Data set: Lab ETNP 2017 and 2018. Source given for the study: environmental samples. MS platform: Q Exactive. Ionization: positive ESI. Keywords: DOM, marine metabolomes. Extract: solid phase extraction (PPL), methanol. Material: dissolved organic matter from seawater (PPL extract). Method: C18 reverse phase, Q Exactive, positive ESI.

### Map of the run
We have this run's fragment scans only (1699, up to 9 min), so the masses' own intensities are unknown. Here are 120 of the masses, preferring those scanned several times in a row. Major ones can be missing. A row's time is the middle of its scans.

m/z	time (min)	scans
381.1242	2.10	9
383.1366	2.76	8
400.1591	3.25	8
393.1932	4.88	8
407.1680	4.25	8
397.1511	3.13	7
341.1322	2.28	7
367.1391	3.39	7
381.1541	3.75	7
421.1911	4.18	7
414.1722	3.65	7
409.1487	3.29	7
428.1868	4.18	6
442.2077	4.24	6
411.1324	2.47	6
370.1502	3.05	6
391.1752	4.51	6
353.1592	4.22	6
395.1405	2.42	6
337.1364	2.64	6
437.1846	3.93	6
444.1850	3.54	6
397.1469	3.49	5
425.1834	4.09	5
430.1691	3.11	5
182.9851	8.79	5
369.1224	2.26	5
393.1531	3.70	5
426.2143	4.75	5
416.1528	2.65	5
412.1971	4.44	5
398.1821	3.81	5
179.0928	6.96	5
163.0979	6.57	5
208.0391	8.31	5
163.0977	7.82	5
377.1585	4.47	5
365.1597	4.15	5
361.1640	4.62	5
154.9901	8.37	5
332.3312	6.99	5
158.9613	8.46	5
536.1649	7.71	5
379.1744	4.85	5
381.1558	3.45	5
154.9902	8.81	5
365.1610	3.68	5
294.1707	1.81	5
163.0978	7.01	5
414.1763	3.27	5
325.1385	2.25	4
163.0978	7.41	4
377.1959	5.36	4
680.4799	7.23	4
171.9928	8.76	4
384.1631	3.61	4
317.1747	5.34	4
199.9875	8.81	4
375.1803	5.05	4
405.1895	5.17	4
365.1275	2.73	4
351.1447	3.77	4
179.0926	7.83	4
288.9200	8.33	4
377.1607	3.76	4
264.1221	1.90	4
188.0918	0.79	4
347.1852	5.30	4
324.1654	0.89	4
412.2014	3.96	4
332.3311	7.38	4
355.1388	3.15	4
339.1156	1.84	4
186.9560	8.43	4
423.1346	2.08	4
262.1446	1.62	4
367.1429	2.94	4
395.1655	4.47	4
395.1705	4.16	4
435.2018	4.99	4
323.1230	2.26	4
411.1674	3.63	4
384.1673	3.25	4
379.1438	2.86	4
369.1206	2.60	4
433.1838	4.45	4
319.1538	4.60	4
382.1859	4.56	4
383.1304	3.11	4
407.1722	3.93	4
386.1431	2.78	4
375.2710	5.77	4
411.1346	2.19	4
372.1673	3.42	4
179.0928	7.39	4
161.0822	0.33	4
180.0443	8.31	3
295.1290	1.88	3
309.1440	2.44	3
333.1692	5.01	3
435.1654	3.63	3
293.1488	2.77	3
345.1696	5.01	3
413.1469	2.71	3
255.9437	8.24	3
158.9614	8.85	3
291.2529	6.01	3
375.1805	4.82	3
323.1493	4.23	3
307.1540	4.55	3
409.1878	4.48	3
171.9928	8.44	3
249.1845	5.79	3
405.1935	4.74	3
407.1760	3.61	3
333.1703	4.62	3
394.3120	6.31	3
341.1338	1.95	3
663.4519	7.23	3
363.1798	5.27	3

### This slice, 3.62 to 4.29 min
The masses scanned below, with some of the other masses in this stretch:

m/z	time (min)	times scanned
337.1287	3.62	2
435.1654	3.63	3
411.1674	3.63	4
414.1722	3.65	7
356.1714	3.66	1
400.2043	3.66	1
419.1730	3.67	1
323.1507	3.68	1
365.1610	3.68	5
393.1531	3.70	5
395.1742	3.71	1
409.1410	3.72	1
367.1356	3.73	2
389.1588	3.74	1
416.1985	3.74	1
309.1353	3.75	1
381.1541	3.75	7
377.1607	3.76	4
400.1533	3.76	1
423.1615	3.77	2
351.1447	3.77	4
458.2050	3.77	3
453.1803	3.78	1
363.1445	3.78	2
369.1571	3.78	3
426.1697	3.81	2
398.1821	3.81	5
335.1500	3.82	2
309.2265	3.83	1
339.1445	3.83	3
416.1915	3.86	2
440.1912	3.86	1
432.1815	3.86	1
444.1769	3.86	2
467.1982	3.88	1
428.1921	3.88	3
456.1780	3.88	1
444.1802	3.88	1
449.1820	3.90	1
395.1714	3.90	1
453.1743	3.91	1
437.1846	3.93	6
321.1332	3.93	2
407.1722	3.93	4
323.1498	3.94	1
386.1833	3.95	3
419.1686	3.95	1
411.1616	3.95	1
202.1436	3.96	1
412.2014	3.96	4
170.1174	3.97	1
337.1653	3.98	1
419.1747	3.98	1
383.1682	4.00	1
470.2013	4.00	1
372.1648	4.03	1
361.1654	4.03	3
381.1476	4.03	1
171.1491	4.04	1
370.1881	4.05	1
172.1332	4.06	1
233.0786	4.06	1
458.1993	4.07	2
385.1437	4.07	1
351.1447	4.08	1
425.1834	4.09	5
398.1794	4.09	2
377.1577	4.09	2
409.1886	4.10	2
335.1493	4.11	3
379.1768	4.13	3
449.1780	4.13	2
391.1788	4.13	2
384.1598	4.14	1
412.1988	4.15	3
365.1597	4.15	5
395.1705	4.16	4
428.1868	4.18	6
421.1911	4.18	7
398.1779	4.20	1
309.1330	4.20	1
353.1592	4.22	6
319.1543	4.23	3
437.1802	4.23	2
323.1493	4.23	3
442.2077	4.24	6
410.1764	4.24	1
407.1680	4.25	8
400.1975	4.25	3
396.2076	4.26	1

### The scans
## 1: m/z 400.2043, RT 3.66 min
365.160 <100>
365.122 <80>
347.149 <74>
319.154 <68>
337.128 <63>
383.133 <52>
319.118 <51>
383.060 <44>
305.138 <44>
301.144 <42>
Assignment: Likely metal adduct ion.

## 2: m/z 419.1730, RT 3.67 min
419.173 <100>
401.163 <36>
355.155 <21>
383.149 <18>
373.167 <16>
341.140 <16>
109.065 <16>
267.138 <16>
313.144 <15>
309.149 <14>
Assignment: Mass differences fit H2O to 401.163, CH2O2 to 373.167.

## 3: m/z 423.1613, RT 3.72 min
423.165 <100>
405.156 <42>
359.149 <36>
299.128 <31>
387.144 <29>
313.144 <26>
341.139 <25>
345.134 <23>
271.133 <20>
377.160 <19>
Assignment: Probably not a sample metabolite as such: calcium adduct ion, CaC16H33NO7S+. This scan alone may not settle the call.

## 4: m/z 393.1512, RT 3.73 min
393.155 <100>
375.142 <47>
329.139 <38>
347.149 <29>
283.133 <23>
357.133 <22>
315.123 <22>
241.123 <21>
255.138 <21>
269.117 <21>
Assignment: Probably not a sample metabolite as such: calcium adduct ion, CaC15H31NO6S+.

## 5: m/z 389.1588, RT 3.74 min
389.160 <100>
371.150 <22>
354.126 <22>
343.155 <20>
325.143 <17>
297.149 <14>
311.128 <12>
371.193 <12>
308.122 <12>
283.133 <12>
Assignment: Composition C21H25O7+; not identified further.
Peak assignments: 283.133 C18H19O3+ | 297.149 C19H21O3+ (C2H4O4 lost) | 311.128 C19H19O4+ (C2H6O3 lost) | 325.143 C20H21O4+ (CH2O2 + H2O lost) | 343.155 C20H23O5+ (CH2O2 lost) | 371.150 C21H23O6+ (H2O lost) | 389.160 precursor

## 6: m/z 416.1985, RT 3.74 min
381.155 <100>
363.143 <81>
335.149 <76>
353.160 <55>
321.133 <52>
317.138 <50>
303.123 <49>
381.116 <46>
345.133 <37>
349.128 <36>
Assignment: Likely metal adduct ion.

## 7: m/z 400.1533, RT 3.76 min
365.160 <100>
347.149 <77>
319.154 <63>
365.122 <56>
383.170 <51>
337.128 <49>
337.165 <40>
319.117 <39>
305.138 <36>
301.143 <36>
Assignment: Likely metal adduct ion.

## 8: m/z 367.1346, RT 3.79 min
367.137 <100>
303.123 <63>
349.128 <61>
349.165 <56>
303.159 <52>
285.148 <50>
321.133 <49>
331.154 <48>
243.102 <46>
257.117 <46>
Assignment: Probably not a sample metabolite as such: calcium adduct ion, CaC18H28O3Cl+.

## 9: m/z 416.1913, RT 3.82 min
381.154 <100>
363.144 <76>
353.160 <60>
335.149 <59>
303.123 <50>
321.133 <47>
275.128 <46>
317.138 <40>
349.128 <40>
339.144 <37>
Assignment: Likely formula C19H26O9 ([M+NH4]+, ion C19H30NO9+).
Peak assignments: 275.128 C16H19O4+ | 303.123 C17H19O5+ | 317.138 C18H21O5+ | 321.133 C17H21O6+ | 335.149 C18H23O6+ | 339.144 C17H23O7+ (C2H7NO2 lost) | 349.128 C18H21O7+ | 353.160 C18H25O7+ (CH5NO2 lost) | 363.144 C19H23O7+ (2 H2O + NH3 lost) | 381.154 C19H25O8+ (H2O + NH3 lost)

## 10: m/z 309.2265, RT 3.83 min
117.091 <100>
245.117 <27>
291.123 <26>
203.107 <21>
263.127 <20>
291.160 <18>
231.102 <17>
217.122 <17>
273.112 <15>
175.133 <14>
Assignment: Likely formula C15H32O6 ([M+H]+, ion C15H33O6+). Much of the strong signal is not assigned to this ion.

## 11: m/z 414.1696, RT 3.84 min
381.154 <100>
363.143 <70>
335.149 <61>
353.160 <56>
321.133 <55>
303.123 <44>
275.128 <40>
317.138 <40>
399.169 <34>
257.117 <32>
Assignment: Likely metal adduct ion. This scan alone may not settle the call.

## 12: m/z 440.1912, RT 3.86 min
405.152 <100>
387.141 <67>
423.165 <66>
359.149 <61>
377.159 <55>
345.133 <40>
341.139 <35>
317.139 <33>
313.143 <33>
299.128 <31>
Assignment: Composition C21H30NO9+; not identified further.
Peak assignments: 299.128 C18H19O4+ | 313.143 C19H21O4+ | 317.139 C18H21O5+ | 341.139 C20H21O5+ | 345.133 C19H21O6+ | 359.149 C20H23O6+ | 377.159 C20H25O7+ (CH5NO2 lost) | 423.165 C21H27O9+ (NH3 lost)

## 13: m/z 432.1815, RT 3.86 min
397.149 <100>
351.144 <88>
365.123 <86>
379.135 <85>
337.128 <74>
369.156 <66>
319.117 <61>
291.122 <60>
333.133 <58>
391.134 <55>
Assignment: Likely metal adduct ion.

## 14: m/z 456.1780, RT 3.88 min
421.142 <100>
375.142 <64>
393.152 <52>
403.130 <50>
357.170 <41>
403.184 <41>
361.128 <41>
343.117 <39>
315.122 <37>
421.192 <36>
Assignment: Likely metal adduct ion.

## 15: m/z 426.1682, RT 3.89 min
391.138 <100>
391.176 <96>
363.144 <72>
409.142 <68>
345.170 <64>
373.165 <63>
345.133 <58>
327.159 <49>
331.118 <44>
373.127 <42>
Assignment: Mass differences fit NH3 to 409.142.

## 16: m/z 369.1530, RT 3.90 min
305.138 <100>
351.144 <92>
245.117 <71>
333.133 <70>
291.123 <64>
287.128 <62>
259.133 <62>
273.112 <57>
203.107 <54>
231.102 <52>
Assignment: Likely formula C18H24O8 ([M+H]+, ion C18H25O8+). This scan alone may not settle the call.
Peak assignments: 203.107 C13H15O2+ | 231.102 C14H15O3+ | 245.117 C15H17O3+ | 259.133 C16H19O3+ | 273.112 C16H17O4+ | 287.128 C17H19O4+ | 291.123 C16H19O5+ (C2H6O3 lost) | 305.138 C17H21O5+ (CH2O2 + H2O lost) | 333.133 C18H21O6+ (2 H2O lost) | 351.144 C18H23O7+ (H2O lost)

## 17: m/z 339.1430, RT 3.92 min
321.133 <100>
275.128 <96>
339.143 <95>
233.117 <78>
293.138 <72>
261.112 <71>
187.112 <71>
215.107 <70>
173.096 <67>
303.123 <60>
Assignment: Composition C17H23O7+; not identified further.
Peak assignments: 173.096 C12H13O+ | 187.112 C13H15O+ | 215.107 C14H15O2+ | 233.117 C14H17O3+ | 261.112 C15H17O4+ (C2H6O3 lost) | 275.128 C16H19O4+ (CH2O2 + H2O lost) | 293.138 C16H21O5+ (CH2O2 lost) | 303.123 C17H19O5+ (2 H2O lost) | 321.133 C17H21O6+ (H2O lost) | 339.143 precursor

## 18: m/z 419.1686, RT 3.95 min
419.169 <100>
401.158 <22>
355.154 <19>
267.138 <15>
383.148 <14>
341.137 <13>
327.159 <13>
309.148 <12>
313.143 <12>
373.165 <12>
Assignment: Likely formula C22H26O8 ([M+H]+, ion C22H27O8+).
Peak assignments: 267.138 C18H19O2+ | 309.148 C20H21O3+ | 313.143 C19H21O4+ | 327.159 C20H23O4+ (C2H4O4 lost) | 341.137 C20H21O5+ (C2H6O3 lost) | 355.154 C21H23O5+ (CH2O2 + H2O lost) | 373.165 C21H25O6+ (CH2O2 lost) | 383.148 C22H23O6+ (2 H2O lost) | 401.158 C22H25O7+ (H2O lost) | 419.169 precursor

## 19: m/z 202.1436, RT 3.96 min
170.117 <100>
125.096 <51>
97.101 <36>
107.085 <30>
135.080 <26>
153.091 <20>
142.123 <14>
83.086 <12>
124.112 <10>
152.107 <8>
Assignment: Likely formula C10H19NO3 ([M+H]+, ion C10H20NO3+).
Possible structures for C10H19NO3 [M+H]+ (probability): methyl 9-amino-9-oxononanoate, COC(=O)CCCCCCCC(N)=O, p=0.42 | 10-amino-10-oxodecanoic acid, NC(=O)CCCCCCCCC(=O)O, p=0.03 | 8-amino-3,6-dimethyl-8-oxooctanoic acid, CC(CCC(C)CC(=O)O)CC(N)=O, p=0.03 | other, p=0.52
Peak assignments: 83.086 C6H11+ | 97.101 C7H13+ | 107.085 C8H11+ | 124.112 C8H14N+ (C2H6O3 lost) | 125.096 C8H13O+ (C2H7NO2 lost) | 135.080 C9H11O+ | 142.123 C8H16NO+ (C2H4O2 lost) | 152.107 C9H14NO+ | 153.091 C9H13O2+ | 170.117 C9H16NO2+ (CH4O lost)

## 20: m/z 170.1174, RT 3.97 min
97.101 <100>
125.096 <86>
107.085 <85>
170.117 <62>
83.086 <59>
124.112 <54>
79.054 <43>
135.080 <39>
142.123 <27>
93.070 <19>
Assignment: Composition C9H16NO2+; not identified further. Possibly formed in the source.
Peak assignments: 79.054 C6H7+ (C3H9NO2 lost) | 83.086 C6H11+ (C3H5NO2 lost) | 93.070 C7H9+ (C2H7NO2 lost) | 97.101 C7H13+ (C2H3NO2 lost) | 107.085 C8H11+ (CH5NO2 lost) | 124.112 C8H14N+ (CH2O2 lost) | 125.096 C8H13O+ (CH3NO lost) | 135.080 C9H11O+ (H2O + NH3 lost) | 142.123 C8H16NO+ (CO lost) | 170.117 precursor

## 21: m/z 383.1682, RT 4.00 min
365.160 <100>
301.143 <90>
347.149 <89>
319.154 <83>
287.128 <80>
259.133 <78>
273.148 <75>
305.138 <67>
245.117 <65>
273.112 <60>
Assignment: Likely formula C19H26O8 ([M+H]+, ion C19H27O8+).
Peak assignments: 245.117 C15H17O3+ | 259.133 C16H19O3+ | 273.112 C16H17O4+ | 273.148 C17H21O3+ | 287.128 C17H19O4+ | 301.143 C18H21O4+ | 305.138 C17H21O5+ (C2H6O3 lost) | 319.154 C18H23O5+ (CH2O2 + H2O lost) | 347.149 C19H23O6+ (2 H2O lost) | 365.160 C19H25O7+ (H2O lost)

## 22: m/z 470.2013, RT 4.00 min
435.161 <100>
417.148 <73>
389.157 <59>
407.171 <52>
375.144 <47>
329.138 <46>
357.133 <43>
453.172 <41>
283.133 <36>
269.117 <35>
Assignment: Composition C22H32NO10+; not identified further.
Peak assignments: 329.138 C19H21O5+ | 357.133 C20H21O6+ | 375.144 C20H23O7+ | 407.171 C21H27O8+ (CH5NO2 lost)

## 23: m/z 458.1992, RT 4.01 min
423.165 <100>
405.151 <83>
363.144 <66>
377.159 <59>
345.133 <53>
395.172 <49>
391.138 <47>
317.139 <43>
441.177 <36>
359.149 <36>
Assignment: Likely formula C21H28O10 ([M+NH4]+, ion C21H32NO10+).
Peak assignments: 317.139 C18H21O5+ | 345.133 C19H21O6+ | 359.149 C20H23O6+ | 363.144 C19H23O7+ | 377.159 C20H25O7+ | 391.138 C20H23O8+ | 395.172 C20H27O8+ (CH5NO2 lost) | 423.165 C21H27O9+ (H2O + NH3 lost) | 441.177 C21H29O10+ (NH3 lost)

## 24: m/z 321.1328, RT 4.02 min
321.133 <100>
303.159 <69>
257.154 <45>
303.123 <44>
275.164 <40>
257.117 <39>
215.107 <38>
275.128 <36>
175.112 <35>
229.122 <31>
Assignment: Likely formula C17H20O6 ([M+H]+, ion C17H21O6+).
Peak assignments: 175.112 C12H15O+ | 215.107 C14H15O2+ | 229.122 C15H17O2+ (C2H4O4 lost) | 257.117 C16H17O3+ (CH2O2 + H2O lost) | 275.128 C16H19O4+ (CH2O2 lost) | 303.123 C17H19O5+ (H2O lost) | 321.133 precursor

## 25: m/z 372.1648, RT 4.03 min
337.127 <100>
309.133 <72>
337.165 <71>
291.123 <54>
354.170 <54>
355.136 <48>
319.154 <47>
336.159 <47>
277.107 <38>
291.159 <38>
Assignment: Likely formula C17H22O8 ([M+NH4]+, ion C17H26NO8+).
Peak assignments: 277.107 C15H17O5+ | 291.123 C16H19O5+ | 309.133 C16H21O6+ (CH5NO2 lost) | 337.127 C17H21O7+ (H2O + NH3 lost)

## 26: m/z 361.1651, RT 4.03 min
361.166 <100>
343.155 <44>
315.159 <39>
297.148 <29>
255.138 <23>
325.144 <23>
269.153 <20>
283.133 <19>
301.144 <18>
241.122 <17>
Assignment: Composition C20H25O6+; not identified further. Possibly formed in the source.
Peak assignments: 241.122 C16H17O2+ | 255.138 C17H19O2+ | 269.153 C18H21O2+ (C2H4O4 lost) | 283.133 C18H19O3+ (C2H6O3 lost) | 297.148 C19H21O3+ (CH2O2 + H2O lost) | 301.144 C18H21O4+ (C2H4O2 lost) | 315.159 C19H23O4+ (CH2O2 lost) | 325.144 C20H21O4+ (2 H2O lost) | 343.155 C20H23O5+ (H2O lost) | 361.166 precursor

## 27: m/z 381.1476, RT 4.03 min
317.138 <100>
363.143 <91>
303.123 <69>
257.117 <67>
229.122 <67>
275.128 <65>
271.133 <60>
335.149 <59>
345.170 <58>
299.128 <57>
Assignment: Probably not a sample metabolite as such: calcium adduct ion, CaC14H31NO6S+.

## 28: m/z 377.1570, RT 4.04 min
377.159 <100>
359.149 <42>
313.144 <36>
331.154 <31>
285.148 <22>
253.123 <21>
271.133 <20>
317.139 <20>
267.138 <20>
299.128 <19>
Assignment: Likely formula C20H24O7 ([M+H]+, ion C20H25O7+).
Possible structures for C20H24O7 [M+H]+ (probability): Ailanthone, C=C1C(O)C2(O)OCC34C(CC5C(C)=CC(=O)C(O)C5(C)C23)OC(=O)CC14, p=0.07 | CC1C(=O)OC2CC34C5CC(C(C)(C)C)C36CC(=O)OC6OC4(C(=O)O5)C21, p=0.05 | Shinjudilactone, CC1=CC(=O)C(O)C2(C)C1CC1OC(=O)CC3C(C)C4(O)C(=O)OCC13C42, p=0.05 | other, p=0.83
Peak assignments: 253.123 C17H17O2+ | 267.138 C18H19O2+ | 271.133 C17H19O3+ | 285.148 C18H21O3+ (C2H4O4 lost) | 299.128 C18H19O4+ (C2H6O3 lost) | 313.144 C19H21O4+ (CH2O2 + H2O lost) | 317.139 C18H21O5+ (C2H4O2 lost) | 331.154 C19H23O5+ (CH2O2 lost) | 359.149 C20H23O6+ (H2O lost) | 377.159 precursor

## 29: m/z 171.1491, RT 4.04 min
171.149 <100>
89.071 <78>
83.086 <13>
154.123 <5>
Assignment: Likely formula C9H18N2O ([M+H]+, ion C9H19N2O+).
Possible structures for C9H18N2O [M+H]+ (probability): 2-amino-N-cyclohexylpropanamide, CC(N)C(=O)NC1CCCCC1, p=0.09 | 3-amino-N-cyclohexylpropanamide, NCCC(=O)NC1CCCCC1, p=0.05 | 3-(cyclohexylamino)propanamide, NC(=O)CCNC1CCCCC1, p=0.04 | other, p=0.82
Peak assignments: 83.086 C6H11+ (C3H8N2O lost) | 89.071 C3H9N2O+ (C6H10 lost) | 154.123 C9H16NO+ (NH3 lost) | 171.149 precursor

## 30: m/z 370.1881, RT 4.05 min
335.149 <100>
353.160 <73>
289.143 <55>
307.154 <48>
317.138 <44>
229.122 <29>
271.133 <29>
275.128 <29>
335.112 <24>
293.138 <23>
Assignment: Probably not a sample metabolite as such: calcium adduct ion, CaC17H32NO5+.

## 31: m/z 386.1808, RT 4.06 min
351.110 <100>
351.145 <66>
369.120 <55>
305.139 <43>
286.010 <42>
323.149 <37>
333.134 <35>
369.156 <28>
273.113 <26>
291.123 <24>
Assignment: Likely formula C18H24O8 ([M+NH4]+, ion C18H28NO8+).
Peak assignments: 273.113 C16H17O4+ | 291.123 C16H19O5+ | 305.139 C17H21O5+ | 323.149 C17H23O6+ (CH5NO2 lost) | 333.134 C18H21O6+ (2 H2O + NH3 lost) | 351.145 C18H23O7+ (H2O + NH3 lost) | 369.156 C18H25O8+ (NH3 lost)

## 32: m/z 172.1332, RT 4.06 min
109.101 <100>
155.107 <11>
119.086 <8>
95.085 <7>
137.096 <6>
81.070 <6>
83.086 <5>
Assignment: Likely formula C9H14O2 ([M+NH4]+, ion C9H18NO2+).
Peak assignments: 81.070 C6H9+ (C3H9NO2 lost) | 83.086 C6H11+ (C3H7NO2 lost) | 95.085 C7H11+ (C2H7NO2 lost) | 109.101 C8H13+ (CH5NO2 lost) | 119.086 C9H11+ (2 H2O + NH3 lost) | 137.096 C9H13O+ (H2O + NH3 lost) | 155.107 C9H15O2+ (NH3 lost)

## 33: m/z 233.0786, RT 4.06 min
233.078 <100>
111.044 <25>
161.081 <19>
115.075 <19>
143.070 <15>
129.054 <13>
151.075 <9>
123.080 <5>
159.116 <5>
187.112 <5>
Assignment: Tentative composition C11H14NaO4+.
Peak assignments: 111.044 C6H7O2+ | 115.075 C6H11O2+ | 123.080 C8H11O+ | 129.054 C6H9O3+ | 143.070 C7H11O3+ (C4H3NaO lost) | 151.075 C9H11O2+ (C2H3NaO2 lost) | 161.081 C7H13O4+ (C4HNa lost) | 233.078 precursor

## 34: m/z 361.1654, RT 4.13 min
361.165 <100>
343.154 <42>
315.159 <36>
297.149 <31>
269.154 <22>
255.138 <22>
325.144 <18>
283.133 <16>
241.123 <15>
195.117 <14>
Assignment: Likely formula C20H24O6 ([M+H]+, ion C20H25O6+).
Peak assignments: 195.117 C15H15+ | 241.123 C16H17O2+ | 255.138 C17H19O2+ | 269.154 C18H21O2+ (C2H4O4 lost) | 283.133 C18H19O3+ (C2H6O3 lost) | 297.149 C19H21O3+ (CH2O2 + H2O lost) | 315.159 C19H23O4+ (CH2O2 lost) | 325.144 C20H21O4+ (2 H2O lost) | 343.154 C20H23O5+ (H2O lost) | 361.165 precursor

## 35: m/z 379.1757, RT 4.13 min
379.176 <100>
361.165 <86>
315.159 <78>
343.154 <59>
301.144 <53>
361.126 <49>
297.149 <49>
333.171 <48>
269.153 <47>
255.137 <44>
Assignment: Composition C20H27O7+; not identified further.
Peak assignments: 255.137 C17H19O2+ | 269.153 C18H21O2+ | 297.149 C19H21O3+ | 301.144 C18H21O4+ (C2H6O3 lost) | 315.159 C19H23O4+ (CH2O2 + H2O lost) | 333.171 C19H25O5+ (CH2O2 lost) | 343.154 C20H23O5+ (2 H2O lost) | 361.165 C20H25O6+ (H2O lost) | 379.176 precursor

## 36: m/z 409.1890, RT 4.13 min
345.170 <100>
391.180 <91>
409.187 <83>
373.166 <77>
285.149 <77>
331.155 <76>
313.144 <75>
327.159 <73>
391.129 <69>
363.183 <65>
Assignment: Probably not a sample metabolite as such: calcium adduct ion, CaC17H36NO5Cl+.

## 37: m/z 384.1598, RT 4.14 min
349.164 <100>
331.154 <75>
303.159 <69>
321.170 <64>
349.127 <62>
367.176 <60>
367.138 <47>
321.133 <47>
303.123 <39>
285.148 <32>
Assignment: Probably not a sample metabolite as such: calcium adduct ion, CaC13H32N2O6S+.

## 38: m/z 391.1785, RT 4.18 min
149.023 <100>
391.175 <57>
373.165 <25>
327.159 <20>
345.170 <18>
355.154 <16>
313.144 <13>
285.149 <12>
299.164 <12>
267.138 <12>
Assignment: Formula candidates: C22H23N4O3+, score 0.08.

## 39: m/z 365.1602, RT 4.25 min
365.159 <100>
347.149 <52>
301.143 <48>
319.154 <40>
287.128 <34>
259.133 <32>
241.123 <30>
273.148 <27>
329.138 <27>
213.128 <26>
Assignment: Likely formula C19H24O7 ([M+H]+, ion C19H25O7+).
Peak assignments: 213.128 C15H17O+ | 241.123 C16H17O2+ | 259.133 C16H19O3+ | 273.148 C17H21O3+ (C2H4O4 lost) | 287.128 C17H19O4+ (C2H6O3 lost) | 301.143 C18H21O4+ (CH2O2 + H2O lost) | 319.154 C18H23O5+ (CH2O2 lost) | 329.138 C19H21O5+ (2 H2O lost) | 347.149 C19H23O6+ (H2O lost) | 365.159 precursor

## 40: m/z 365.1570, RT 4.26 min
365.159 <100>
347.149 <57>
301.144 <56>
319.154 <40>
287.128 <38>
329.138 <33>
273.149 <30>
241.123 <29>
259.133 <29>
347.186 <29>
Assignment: Likely formula C19H24O7 ([M+H]+, ion C19H25O7+).
Peak assignments: 241.123 C16H17O2+ | 259.133 C16H19O3+ | 273.149 C17H21O3+ (C2H4O4 lost) | 287.128 C17H19O4+ (C2H6O3 lost) | 301.144 C18H21O4+ (CH2O2 + H2O lost) | 319.154 C18H23O5+ (CH2O2 lost) | 329.138 C19H21O5+ (2 H2O lost) | 347.149 C19H23O6+ (H2O lost) | 365.159 precursor

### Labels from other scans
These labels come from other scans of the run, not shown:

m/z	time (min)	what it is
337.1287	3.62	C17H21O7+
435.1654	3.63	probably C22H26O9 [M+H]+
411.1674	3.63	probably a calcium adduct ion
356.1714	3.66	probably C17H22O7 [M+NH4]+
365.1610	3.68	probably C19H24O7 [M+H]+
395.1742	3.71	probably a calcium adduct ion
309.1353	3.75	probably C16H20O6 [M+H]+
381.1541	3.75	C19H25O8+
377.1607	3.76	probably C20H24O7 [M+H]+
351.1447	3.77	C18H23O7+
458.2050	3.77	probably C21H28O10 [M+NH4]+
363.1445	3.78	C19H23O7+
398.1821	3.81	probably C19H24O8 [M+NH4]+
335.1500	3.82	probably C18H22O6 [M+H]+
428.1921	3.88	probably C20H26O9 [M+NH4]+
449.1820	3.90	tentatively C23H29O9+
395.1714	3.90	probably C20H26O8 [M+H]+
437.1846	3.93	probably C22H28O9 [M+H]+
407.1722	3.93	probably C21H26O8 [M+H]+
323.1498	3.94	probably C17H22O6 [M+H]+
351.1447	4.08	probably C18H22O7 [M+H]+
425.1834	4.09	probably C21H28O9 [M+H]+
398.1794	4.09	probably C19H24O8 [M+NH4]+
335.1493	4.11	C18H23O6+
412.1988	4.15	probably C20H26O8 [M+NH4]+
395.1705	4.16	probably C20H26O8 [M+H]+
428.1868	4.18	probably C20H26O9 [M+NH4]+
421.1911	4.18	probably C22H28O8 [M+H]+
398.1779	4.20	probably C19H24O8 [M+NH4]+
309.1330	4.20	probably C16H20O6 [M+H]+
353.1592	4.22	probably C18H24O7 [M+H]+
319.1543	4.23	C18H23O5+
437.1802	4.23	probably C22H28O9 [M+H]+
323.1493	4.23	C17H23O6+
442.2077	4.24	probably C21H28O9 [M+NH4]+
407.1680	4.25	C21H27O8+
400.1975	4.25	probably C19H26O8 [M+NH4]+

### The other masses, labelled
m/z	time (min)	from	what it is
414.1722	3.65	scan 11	probably a metal adduct ion
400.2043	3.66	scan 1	probably a metal adduct ion
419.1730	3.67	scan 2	unlabelled
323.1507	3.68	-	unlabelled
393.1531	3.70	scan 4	probably a calcium adduct ion
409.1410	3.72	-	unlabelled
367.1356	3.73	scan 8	probably a calcium adduct ion
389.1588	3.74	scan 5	C21H25O7+
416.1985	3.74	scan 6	probably a metal adduct ion
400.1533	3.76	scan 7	probably a metal adduct ion
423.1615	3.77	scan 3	probably a calcium adduct ion
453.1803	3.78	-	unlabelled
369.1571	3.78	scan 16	probably C18H24O8 [M+H]+
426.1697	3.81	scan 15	unlabelled
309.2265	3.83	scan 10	probably C15H32O6 [M+H]+ (the spectrum may be mixed)
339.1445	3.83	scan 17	C17H23O7+
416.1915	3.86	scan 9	probably C19H26O9 [M+NH4]+
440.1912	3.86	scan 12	C21H30NO9+
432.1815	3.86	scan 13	probably a metal adduct ion
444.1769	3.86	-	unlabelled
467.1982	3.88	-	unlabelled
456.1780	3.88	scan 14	probably a metal adduct ion
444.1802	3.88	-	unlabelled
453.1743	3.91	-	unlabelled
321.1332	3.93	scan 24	probably C17H20O6 [M+H]+
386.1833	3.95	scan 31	probably C18H24O8 [M+NH4]+
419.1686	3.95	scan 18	probably C22H26O8 [M+H]+
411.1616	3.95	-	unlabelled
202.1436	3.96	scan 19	probably C10H19NO3 [M+H]+
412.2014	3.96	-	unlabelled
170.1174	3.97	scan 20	C9H16NO2+
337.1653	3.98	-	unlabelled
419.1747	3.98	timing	probably [M+H-H2O]+ of the molecule that gives 437.1846 (C22H28O9)
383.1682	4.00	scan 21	probably C19H26O8 [M+H]+
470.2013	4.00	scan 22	C22H32NO10+
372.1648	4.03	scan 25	probably C17H22O8 [M+NH4]+
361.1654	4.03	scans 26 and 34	probably C20H24O6 [M+H]+
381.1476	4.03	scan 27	probably a calcium adduct ion
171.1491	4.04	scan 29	probably C9H18N2O [M+H]+
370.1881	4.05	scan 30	probably a calcium adduct ion
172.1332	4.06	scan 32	probably C9H14O2 [M+NH4]+
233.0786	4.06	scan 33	tentatively C11H14NaO4+
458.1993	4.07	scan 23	probably C21H28O10 [M+NH4]+
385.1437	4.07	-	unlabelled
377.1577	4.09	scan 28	probably C20H24O7 [M+H]+
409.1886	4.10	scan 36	probably a calcium adduct ion
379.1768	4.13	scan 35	C20H27O7+
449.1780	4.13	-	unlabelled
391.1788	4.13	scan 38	unlabelled
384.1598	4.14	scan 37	probably a calcium adduct ion
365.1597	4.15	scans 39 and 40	probably C19H24O7 [M+H]+
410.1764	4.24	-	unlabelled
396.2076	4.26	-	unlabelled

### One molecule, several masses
- At 3.93 min, 2 masses probably come from one molecule, C22H28O9: 437.1846 [M+H]+ and 419.1747 [M+H-H2O]+.